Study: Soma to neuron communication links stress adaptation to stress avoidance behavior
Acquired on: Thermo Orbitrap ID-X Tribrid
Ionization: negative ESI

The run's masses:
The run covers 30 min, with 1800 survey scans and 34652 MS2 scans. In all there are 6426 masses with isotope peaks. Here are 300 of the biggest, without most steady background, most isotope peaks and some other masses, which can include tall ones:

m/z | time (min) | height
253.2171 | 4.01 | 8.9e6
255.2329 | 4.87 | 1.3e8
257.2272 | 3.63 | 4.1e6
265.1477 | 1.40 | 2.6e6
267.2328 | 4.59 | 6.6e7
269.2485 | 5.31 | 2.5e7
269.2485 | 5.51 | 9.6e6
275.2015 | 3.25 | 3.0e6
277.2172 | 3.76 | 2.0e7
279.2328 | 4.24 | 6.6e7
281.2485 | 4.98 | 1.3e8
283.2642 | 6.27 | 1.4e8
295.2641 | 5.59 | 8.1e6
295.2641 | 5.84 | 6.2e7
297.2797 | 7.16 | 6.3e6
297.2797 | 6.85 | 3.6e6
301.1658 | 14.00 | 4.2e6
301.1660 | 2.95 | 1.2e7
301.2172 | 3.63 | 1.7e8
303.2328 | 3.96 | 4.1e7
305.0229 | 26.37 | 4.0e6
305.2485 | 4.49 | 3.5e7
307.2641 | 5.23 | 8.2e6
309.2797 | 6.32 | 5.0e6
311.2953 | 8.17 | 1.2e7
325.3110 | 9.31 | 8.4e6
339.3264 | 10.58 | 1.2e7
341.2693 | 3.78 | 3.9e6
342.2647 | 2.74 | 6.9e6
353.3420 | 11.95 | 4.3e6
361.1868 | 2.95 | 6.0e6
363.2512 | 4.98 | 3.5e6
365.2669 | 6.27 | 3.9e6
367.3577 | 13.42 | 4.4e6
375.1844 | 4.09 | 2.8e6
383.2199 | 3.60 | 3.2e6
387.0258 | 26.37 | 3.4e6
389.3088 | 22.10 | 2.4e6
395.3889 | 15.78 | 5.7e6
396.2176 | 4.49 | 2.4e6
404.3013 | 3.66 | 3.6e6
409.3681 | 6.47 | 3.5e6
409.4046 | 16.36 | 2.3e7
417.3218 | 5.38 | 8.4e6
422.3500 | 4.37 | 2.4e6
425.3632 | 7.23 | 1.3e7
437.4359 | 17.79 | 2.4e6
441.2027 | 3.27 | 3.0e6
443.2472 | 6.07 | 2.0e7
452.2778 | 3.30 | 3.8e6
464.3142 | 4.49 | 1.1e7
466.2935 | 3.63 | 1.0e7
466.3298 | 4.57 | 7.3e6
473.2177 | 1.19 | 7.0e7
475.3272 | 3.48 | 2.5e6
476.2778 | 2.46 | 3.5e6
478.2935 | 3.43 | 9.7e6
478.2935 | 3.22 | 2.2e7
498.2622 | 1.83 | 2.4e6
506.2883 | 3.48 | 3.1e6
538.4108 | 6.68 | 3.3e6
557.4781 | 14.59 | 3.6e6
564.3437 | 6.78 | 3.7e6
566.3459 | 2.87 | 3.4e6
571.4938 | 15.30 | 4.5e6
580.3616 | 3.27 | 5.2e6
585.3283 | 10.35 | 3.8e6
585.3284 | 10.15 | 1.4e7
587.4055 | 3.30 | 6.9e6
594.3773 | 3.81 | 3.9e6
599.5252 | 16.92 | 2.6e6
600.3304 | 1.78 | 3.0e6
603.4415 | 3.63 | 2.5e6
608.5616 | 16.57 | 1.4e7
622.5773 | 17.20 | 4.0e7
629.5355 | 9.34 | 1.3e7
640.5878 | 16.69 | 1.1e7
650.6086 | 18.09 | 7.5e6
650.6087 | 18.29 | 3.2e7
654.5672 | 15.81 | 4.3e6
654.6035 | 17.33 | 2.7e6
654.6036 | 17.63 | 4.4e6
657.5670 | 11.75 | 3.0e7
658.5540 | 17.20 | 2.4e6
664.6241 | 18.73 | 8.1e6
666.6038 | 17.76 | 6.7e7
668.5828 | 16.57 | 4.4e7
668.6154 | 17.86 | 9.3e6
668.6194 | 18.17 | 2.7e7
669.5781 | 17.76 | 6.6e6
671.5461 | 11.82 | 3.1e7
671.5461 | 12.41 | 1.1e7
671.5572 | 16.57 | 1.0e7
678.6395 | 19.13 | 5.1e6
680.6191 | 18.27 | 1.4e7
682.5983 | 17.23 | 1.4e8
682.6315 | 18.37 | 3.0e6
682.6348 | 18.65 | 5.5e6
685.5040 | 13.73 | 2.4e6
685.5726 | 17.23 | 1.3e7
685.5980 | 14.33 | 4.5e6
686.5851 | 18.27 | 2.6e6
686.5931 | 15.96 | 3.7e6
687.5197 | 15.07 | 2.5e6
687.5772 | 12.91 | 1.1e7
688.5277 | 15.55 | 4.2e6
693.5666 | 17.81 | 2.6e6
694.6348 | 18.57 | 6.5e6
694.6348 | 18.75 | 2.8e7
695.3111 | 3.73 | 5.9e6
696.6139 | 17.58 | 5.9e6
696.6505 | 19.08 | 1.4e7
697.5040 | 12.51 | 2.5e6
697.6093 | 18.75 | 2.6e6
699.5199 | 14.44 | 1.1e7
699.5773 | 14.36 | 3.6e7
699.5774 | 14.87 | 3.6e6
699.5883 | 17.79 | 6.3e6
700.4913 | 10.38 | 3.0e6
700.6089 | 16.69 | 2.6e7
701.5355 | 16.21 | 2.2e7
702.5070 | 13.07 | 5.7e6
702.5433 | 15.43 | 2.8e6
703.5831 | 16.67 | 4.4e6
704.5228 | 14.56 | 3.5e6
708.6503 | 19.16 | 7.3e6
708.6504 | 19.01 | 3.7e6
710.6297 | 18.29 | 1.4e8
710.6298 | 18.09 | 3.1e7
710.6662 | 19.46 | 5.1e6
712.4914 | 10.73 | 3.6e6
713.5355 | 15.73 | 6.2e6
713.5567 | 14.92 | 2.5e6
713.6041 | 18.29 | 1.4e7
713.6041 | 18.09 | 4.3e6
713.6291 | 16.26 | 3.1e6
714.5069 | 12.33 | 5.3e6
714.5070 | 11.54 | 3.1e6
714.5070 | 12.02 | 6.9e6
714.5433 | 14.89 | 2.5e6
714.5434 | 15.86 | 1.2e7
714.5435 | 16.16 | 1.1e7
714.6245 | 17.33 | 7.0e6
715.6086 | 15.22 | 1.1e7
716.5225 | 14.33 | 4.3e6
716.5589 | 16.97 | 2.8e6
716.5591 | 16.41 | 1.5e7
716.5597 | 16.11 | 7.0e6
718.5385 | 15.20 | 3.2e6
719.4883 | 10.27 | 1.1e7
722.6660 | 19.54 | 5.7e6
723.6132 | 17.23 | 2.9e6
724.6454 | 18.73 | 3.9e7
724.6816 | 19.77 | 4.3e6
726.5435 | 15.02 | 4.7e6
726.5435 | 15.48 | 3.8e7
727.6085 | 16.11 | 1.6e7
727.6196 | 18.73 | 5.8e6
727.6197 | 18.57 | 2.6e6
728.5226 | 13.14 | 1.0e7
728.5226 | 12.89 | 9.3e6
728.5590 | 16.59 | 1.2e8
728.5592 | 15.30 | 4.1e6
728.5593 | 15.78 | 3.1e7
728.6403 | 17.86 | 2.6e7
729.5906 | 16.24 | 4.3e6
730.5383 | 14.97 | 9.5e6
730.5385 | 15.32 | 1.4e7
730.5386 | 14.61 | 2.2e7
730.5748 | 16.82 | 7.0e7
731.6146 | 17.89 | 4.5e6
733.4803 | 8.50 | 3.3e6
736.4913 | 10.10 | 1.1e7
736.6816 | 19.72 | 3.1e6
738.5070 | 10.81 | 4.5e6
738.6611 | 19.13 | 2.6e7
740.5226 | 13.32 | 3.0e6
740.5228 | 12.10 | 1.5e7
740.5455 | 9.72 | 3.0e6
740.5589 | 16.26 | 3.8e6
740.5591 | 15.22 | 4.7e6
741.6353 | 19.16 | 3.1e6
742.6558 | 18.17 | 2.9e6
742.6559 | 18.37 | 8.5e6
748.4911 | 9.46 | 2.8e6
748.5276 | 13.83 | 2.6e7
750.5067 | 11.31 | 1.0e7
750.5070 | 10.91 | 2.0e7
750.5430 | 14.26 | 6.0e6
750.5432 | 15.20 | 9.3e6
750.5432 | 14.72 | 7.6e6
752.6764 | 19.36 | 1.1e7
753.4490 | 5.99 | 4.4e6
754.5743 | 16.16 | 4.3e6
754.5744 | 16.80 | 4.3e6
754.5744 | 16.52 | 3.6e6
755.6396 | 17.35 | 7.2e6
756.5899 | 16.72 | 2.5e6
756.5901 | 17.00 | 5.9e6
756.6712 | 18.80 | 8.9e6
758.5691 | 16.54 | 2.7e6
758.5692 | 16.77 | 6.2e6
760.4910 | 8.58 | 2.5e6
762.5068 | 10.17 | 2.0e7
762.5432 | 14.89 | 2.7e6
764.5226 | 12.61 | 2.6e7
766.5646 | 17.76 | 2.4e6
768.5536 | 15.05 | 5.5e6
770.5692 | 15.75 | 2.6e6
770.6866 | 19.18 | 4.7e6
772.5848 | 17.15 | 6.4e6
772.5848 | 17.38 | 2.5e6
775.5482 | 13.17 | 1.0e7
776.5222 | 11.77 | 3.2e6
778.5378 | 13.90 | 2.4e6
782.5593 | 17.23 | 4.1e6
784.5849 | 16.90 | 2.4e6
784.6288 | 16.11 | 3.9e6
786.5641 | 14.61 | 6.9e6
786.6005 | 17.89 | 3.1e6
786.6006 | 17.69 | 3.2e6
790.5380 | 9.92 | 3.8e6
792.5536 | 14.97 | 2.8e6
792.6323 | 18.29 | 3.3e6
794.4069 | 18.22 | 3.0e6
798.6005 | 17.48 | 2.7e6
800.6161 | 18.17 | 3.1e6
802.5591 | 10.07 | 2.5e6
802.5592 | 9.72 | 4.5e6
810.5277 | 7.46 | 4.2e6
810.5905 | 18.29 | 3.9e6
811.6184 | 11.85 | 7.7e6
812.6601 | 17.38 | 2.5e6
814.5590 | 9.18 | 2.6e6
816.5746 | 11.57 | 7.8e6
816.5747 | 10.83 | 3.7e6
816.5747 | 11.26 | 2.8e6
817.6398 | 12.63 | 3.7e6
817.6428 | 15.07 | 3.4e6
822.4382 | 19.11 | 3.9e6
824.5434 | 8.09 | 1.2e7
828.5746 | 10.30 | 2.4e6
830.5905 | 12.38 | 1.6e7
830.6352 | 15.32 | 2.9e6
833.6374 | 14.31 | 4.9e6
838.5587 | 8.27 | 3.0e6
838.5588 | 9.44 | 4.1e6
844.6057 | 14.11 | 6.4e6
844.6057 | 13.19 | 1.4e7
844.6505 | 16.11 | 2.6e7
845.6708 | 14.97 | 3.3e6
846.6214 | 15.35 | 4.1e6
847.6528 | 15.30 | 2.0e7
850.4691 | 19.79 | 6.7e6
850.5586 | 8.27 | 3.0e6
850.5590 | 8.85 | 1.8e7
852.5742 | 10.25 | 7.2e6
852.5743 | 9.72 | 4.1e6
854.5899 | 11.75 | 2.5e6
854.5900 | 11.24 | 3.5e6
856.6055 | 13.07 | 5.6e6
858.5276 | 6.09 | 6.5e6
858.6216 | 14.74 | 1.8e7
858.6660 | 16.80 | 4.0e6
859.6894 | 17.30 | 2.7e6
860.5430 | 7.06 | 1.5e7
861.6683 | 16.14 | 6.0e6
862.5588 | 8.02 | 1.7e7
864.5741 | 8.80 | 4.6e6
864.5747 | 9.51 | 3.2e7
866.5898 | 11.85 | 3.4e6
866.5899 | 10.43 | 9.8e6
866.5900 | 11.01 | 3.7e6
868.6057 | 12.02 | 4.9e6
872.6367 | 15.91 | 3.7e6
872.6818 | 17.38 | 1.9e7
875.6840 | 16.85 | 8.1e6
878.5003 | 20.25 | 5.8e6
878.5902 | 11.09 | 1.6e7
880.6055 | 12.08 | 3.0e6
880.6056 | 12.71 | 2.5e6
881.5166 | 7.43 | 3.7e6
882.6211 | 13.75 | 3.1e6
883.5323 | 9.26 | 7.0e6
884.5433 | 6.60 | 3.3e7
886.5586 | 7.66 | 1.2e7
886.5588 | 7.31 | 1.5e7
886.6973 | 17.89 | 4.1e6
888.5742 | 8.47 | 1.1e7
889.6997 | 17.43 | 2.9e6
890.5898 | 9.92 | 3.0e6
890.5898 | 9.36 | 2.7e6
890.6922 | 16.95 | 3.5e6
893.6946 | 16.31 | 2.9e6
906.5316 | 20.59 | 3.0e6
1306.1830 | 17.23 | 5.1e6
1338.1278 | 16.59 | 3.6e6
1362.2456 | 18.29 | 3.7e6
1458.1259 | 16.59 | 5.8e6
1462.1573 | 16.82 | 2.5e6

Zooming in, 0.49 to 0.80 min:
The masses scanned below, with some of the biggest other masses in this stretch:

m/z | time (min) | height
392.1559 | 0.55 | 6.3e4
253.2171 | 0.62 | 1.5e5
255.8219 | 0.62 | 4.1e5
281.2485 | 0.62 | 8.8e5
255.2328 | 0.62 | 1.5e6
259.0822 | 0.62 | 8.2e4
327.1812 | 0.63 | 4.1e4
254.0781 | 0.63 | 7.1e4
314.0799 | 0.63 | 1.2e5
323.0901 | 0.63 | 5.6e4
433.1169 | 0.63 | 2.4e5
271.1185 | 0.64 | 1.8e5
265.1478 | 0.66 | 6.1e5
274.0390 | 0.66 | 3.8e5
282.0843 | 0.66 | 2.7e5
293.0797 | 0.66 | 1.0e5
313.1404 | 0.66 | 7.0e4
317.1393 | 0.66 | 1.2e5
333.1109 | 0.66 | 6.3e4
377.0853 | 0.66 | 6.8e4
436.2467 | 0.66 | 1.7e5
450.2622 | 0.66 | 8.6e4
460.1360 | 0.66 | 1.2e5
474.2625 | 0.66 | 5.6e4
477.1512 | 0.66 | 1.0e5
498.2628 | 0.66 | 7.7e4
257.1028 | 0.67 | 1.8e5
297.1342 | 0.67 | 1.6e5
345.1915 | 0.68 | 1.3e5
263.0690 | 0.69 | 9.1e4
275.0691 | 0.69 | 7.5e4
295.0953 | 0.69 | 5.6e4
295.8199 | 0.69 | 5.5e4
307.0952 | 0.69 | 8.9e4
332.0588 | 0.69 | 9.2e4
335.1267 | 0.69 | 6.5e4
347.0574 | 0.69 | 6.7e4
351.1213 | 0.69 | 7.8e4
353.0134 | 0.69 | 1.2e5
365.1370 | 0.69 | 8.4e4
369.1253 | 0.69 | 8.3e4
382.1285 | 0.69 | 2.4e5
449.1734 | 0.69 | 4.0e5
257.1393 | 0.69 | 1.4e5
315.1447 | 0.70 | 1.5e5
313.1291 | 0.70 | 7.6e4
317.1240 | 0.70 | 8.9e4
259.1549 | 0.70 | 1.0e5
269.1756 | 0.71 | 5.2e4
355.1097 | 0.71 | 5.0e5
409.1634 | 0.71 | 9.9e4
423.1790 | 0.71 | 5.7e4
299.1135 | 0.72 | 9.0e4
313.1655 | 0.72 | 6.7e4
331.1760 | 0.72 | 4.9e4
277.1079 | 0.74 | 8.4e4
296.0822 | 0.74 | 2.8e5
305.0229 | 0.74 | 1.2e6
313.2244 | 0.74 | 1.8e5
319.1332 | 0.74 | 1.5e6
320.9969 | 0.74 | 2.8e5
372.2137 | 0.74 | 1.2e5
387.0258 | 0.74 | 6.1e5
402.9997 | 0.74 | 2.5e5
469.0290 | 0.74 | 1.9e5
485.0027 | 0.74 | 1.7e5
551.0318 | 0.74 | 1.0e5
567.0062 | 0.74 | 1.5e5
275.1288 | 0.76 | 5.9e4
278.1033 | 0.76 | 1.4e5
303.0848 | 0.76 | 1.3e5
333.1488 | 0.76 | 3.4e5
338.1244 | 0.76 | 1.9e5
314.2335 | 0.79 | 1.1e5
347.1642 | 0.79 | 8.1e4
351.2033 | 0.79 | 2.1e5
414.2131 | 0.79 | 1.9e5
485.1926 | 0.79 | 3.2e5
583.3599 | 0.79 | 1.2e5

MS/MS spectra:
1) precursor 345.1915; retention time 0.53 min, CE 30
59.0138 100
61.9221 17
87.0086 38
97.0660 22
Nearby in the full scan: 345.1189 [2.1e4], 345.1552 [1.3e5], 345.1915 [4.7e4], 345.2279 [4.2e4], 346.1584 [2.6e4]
Ion formula probably C17H29O7-. Confidence 0.85. The spectrum may be mixed.
Peak assignments: 59.0138 C2H3O2-; 87.0086 C3H3O3-; 97.0660 C6H9O-

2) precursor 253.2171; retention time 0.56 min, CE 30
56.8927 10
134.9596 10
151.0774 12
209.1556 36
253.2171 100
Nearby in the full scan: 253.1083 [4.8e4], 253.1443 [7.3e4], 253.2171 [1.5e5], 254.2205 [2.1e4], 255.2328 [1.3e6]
Ion formula probably C16H29O2-. Confidence 0.89.
Peak assignments: 209.1556 C13H21O2-; 253.2171 C16H29O2- (precursor)

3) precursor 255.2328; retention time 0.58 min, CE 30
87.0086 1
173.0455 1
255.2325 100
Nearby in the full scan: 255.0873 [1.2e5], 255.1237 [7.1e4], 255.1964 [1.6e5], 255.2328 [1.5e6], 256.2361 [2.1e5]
Composition C16H31O2-; not identified further. A better scan would help confirm this.

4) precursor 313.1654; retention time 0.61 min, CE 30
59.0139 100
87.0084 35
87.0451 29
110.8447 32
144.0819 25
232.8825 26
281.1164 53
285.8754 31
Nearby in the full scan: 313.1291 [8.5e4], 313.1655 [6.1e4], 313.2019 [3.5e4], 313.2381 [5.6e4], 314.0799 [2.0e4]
Composition C16H25O6-; not identified further. A better scan would help confirm this. The spectrum may be mixed.

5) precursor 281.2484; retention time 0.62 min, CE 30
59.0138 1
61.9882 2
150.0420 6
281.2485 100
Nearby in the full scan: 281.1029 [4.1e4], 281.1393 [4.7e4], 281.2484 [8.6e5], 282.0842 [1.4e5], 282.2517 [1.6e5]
Ion formula probably C18H33O2-. Another ion of the same compound would help confirm this.

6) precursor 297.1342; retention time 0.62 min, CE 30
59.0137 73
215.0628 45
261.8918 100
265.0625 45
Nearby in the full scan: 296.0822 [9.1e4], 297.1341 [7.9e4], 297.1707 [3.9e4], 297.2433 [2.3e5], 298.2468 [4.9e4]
Ion formula probably C15H21O6-. A better scan would help confirm this. The spectrum may be mixed.

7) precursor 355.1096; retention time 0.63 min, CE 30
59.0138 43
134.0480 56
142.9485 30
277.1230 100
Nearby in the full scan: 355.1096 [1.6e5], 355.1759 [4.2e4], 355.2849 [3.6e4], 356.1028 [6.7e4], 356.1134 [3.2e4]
Ion C13H24ClN2O5S-, likely [M+Cl]- of C13H24N2O5S; structure open. Another ion of the same compound would help confirm this. Confidence 0.93.
Peak assignments: 59.0138 C2H3O2-; 134.0480 C7H6N2O-•; 142.9485 C4ClN2S-; 277.1230 C11H21N2O4S-

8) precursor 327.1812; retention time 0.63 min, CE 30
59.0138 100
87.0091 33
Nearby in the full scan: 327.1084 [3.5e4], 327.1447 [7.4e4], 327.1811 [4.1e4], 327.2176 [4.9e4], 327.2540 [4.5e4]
Composition C17H27O6-; not identified further. Confidence 0.93.
Peak assignments: 59.0138 C2H3O2-; 87.0091 C3H3O3-

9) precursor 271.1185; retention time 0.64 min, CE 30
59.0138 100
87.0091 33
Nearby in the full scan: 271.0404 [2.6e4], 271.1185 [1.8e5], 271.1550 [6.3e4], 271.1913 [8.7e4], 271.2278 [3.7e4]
Composition C13H19O6-; not identified further. Confidence 0.98.
Peak assignments: 59.0138 C2H3O2-; 87.0091 C3H3O3-

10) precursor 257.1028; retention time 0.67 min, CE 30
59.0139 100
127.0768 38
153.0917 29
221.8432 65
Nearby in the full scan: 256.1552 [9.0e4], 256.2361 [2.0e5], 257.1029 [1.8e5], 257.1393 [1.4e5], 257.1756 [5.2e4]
Composition C12H17O6-; not identified further. Confidence 0.91.
Peak assignments: 59.0139 C2H3O2-; 127.0768 C7H11O2-; 153.0917 C9H13O2-

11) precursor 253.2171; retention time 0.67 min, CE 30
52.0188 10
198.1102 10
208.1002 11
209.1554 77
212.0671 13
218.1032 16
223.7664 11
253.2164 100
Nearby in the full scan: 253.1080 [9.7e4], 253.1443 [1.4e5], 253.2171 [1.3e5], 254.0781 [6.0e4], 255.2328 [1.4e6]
Composition C16H29O2-; not identified further. Confidence 0.95.
Peak assignments: 209.1554 C13H21O2-; 253.2164 C16H29O2- (precursor)

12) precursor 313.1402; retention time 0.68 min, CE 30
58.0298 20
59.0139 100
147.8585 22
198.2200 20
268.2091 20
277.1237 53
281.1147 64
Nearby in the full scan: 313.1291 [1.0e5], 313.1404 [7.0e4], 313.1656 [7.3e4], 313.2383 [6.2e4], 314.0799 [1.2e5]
Neutral losses: CH4O to 281.1147. The spectrum may be mixed.

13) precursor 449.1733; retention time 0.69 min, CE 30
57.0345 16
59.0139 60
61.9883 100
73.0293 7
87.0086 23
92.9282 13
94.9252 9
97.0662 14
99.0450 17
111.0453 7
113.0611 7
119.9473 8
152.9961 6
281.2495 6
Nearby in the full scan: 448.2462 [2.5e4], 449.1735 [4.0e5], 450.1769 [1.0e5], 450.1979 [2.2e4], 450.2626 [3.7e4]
Unknown.

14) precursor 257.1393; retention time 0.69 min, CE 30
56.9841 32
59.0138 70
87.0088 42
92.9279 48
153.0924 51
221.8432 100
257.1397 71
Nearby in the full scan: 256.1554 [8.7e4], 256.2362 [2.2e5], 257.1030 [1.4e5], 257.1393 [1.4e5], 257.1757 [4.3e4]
Ion formula probably C13H21O5-. The spectrum may be mixed.

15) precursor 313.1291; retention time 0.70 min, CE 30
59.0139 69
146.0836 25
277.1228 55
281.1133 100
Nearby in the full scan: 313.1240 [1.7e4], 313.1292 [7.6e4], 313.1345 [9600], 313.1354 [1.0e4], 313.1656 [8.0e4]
Ion formula probably C15H21O7-. A better scan would help confirm this. Much of the strong signal is not assigned to this ion. The spectrum may be mixed.

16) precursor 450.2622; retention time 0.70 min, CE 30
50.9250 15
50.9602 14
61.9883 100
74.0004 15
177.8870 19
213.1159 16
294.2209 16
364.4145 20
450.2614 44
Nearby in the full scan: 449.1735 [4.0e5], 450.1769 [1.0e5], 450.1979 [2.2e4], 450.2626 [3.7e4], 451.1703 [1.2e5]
Ranked ion formulas (unconfirmed): C21H41NO7P- 0.53. The spectrum may be mixed.

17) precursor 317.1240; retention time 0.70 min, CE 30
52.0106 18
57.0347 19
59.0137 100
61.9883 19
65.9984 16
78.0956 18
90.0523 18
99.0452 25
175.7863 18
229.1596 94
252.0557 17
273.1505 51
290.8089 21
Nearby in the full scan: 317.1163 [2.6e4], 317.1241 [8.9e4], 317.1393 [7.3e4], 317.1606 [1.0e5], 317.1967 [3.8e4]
Composition C14H21O8-; not identified further. A better scan would help confirm this. Much of the strong signal is not assigned to this ion. The spectrum may be mixed.

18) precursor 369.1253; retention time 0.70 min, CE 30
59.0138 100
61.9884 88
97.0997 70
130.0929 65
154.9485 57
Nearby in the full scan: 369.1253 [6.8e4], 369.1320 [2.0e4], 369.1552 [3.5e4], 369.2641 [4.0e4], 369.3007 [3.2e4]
Composition C14H26ClN2O5S-; not identified further. Another ion of the same compound would help confirm this. Confidence 0.96.
Peak assignments: 59.0138 C2H3O2-

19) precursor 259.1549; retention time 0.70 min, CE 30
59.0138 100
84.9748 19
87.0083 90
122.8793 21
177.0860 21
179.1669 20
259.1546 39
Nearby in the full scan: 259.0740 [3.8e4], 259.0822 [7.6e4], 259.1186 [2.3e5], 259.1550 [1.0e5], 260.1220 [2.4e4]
Ion formula probably C13H23O5-. Confidence 0.86. The spectrum may be mixed.
Peak assignments: 59.0138 C2H3O2-; 87.0083 C3H3O3-; 259.1546 C13H23O5- (precursor)

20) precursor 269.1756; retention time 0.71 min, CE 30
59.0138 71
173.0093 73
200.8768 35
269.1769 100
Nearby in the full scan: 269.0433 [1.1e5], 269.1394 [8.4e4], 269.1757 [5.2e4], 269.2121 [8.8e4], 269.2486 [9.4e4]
Ion formula probably C15H25O4-. The spectrum may be mixed.

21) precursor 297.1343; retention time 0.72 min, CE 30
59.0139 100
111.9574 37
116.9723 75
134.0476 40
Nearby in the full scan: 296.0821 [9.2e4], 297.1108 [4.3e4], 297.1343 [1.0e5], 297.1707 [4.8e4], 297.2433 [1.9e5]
Ion formula probably C15H21O6-. A better scan would help confirm this. The spectrum may be mixed.

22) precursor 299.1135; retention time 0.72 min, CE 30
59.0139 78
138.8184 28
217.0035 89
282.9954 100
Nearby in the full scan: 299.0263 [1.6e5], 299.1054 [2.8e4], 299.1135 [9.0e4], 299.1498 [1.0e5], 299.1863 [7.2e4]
Composition C14H19O7-; not identified further. Another ion of the same compound would help confirm this. The spectrum may be mixed.

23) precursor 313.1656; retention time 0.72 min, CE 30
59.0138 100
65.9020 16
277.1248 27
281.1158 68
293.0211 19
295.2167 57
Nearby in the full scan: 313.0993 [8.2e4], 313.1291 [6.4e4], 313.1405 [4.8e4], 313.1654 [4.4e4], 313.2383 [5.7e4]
Ion formula probably C16H25O6-. A better scan would help confirm this. Much of the strong signal is not assigned to this ion. The spectrum may be mixed.

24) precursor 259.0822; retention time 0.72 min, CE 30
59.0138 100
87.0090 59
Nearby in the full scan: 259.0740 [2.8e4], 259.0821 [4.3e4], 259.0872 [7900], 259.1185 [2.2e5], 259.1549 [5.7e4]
Composition C11H15O7-; not identified further. Confidence 0.99.
Peak assignments: 59.0138 C2H3O2-; 87.0090 C3H3O3-

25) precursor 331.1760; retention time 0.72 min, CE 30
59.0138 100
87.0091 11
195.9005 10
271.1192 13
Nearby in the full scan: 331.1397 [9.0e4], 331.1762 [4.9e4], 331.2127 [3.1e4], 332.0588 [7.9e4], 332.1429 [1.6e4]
Composition C16H27O7-; not identified further. Confidence 0.98.
Peak assignments: 59.0138 C2H3O2-; 87.0091 C3H3O3-; 271.1192 C13H19O6-

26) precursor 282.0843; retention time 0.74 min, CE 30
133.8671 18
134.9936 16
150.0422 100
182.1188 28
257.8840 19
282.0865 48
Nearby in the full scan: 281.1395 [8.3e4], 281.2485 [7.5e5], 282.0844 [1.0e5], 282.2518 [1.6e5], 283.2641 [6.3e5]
Ion C10H12N5O5-, likely [M-H]- of C10H13N5O5; structure open. A better scan would help confirm this. Confidence 0.81. The spectrum may be mixed.
Structure candidates for C10H13N5O5 [M-H]-, most likely first: Guanosine, Nc1nc2c(ncn2C2OC(CO)C(O)C2O)c(=O)[nH]1 0.11; Crotonoside, Nc1nc(O)nc2c1ncn2C1OC(CO)C(O)C1O 0.06; 9-pentofuranosyl-9H-purin-6-amine 1-oxide, N=c1c2ncn(C3OC(CO)C(O)C3O)c2ncn1O 0.04; other 0.79
Peak assignments: 150.0422 C5H4N5O-; 282.0865 C10H12N5O5- (precursor)

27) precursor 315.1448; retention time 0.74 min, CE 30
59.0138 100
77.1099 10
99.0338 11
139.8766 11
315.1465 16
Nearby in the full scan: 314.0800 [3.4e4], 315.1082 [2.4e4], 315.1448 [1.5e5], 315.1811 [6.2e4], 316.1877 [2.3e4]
Composition C15H23O7-; not identified further. A better scan would help confirm this. Confidence 0.91.
Peak assignments: 59.0138 C2H3O2-; 315.1465 C15H23O7- (precursor)

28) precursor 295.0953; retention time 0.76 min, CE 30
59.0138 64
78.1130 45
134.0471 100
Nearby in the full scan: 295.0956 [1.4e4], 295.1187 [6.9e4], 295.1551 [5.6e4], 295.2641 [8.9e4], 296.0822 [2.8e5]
Ion formula probably C12H20ClO6-. Another ion of the same compound would help confirm this. The spectrum may be mixed.

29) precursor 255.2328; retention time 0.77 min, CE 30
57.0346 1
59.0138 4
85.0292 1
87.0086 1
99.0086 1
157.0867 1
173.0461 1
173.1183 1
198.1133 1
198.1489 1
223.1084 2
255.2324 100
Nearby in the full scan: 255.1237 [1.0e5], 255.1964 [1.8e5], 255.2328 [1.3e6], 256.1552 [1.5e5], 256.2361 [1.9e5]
Ion C16H31O2-, likely [M-H]- of C16H32O2; structure open.

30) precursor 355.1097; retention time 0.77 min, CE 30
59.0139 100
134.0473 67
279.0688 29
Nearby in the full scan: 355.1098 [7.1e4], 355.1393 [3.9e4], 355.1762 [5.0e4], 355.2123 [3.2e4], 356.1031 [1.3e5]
Ion C13H24ClN2O5S-, likely [M+Cl]- of C13H24N2O5S; structure open. Another ion of the same compound would help confirm this. Confidence 0.93.
Peak assignments: 59.0139 C2H3O2-

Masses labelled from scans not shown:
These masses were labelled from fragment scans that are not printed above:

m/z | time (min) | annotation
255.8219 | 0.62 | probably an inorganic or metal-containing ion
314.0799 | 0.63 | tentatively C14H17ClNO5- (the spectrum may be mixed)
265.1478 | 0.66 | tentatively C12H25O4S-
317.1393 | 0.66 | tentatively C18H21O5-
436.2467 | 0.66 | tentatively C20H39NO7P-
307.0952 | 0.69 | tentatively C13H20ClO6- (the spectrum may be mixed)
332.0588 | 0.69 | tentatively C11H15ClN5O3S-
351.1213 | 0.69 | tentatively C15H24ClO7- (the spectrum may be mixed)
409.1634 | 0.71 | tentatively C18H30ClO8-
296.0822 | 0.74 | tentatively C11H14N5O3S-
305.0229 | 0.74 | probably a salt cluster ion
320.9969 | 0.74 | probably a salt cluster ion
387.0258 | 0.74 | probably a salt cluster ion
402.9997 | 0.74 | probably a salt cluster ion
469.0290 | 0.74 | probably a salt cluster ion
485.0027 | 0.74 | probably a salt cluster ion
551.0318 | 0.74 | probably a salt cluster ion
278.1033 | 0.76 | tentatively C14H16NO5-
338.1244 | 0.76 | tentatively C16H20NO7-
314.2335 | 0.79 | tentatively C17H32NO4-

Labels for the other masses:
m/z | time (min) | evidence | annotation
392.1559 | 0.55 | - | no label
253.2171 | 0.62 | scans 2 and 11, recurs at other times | tentatively C16H29O2- (perhaps background, or a peak's tail)
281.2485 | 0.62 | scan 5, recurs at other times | tentatively C18H33O2- (perhaps background, or a peak's tail)
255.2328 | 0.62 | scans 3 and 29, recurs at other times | probably C16H32O2 [M-H]- (perhaps background, or a peak's tail)
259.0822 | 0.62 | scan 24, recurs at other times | C11H15O7- (perhaps background, or a peak's tail)
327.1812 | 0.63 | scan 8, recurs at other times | C17H27O6- (perhaps background, or a peak's tail)
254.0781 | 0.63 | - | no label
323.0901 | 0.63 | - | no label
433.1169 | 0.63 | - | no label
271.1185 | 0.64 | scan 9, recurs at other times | C13H19O6- (perhaps background, or a peak's tail)
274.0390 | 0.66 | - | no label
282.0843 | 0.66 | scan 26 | probably C10H13N5O5 [M-H]- (the spectrum may be mixed)
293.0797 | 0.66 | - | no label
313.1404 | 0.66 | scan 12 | no label
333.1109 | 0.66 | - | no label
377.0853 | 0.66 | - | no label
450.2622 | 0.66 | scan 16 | no label
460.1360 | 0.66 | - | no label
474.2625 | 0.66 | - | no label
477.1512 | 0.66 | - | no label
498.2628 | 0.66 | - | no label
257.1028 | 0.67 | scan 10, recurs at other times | C12H17O6- (perhaps background, or a peak's tail)
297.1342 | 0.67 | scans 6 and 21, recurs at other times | tentatively C15H21O6- (the spectrum may be mixed) (perhaps background, or a peak's tail)
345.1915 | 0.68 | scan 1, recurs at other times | tentatively C17H29O7- (the spectrum may be mixed) (perhaps background, or a peak's tail)
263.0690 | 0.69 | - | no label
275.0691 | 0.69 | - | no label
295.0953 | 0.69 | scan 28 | tentatively C12H20ClO6- (the spectrum may be mixed)
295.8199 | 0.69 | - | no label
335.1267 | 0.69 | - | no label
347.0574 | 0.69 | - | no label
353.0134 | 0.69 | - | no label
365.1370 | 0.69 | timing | probably [M+HCOO]- of the molecule that gives 355.1097 (C13H24N2O5S)
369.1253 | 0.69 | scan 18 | probably C14H26ClN2O5S-
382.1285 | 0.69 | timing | probably [M+NO3]- of the molecule that gives 355.1097 (C13H24N2O5S)
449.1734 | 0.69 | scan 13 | no label
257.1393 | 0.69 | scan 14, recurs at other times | tentatively C13H21O5- (the spectrum may be mixed) (perhaps background, or a peak's tail)
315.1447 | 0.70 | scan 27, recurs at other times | probably C15H23O7- (perhaps background, or a peak's tail)
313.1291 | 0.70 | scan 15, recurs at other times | tentatively C15H21O7- (the spectrum may be mixed) (perhaps background, or a peak's tail)
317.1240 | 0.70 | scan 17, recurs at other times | probably C14H21O8- (the spectrum may be mixed) (perhaps background, or a peak's tail)
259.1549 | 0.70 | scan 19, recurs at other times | tentatively C13H23O5- (the spectrum may be mixed) (perhaps background, or a peak's tail)
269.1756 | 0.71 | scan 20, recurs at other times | tentatively C15H25O4- (the spectrum may be mixed) (perhaps background, or a peak's tail)
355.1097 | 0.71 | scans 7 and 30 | probably C13H24N2O5S [M+Cl]-
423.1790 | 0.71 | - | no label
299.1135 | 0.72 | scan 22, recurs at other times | probably C14H19O7- (the spectrum may be mixed) (perhaps background, or a peak's tail)
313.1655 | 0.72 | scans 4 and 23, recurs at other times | probably C16H25O6- (the spectrum may be mixed) (perhaps background, or a peak's tail)
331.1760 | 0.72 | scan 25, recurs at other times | C16H27O7- (perhaps background, or a peak's tail)
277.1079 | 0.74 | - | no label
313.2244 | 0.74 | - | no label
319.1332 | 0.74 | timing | probably [M-H]- of the molecule that gives 355.1097 (C13H24N2O5S)
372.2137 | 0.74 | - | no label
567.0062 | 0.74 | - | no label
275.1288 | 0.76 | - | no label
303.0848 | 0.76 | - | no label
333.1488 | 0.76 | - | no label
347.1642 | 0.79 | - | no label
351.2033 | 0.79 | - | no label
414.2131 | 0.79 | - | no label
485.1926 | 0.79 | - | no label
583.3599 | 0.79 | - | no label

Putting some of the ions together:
- At 0.71 min, 4 masses probably come from one molecule, C13H24N2O5S: 355.1097 [M+Cl]-, 319.1332 [M-H]-, 365.1370 [M+HCOO]- and 382.1285 [M+NO3]-.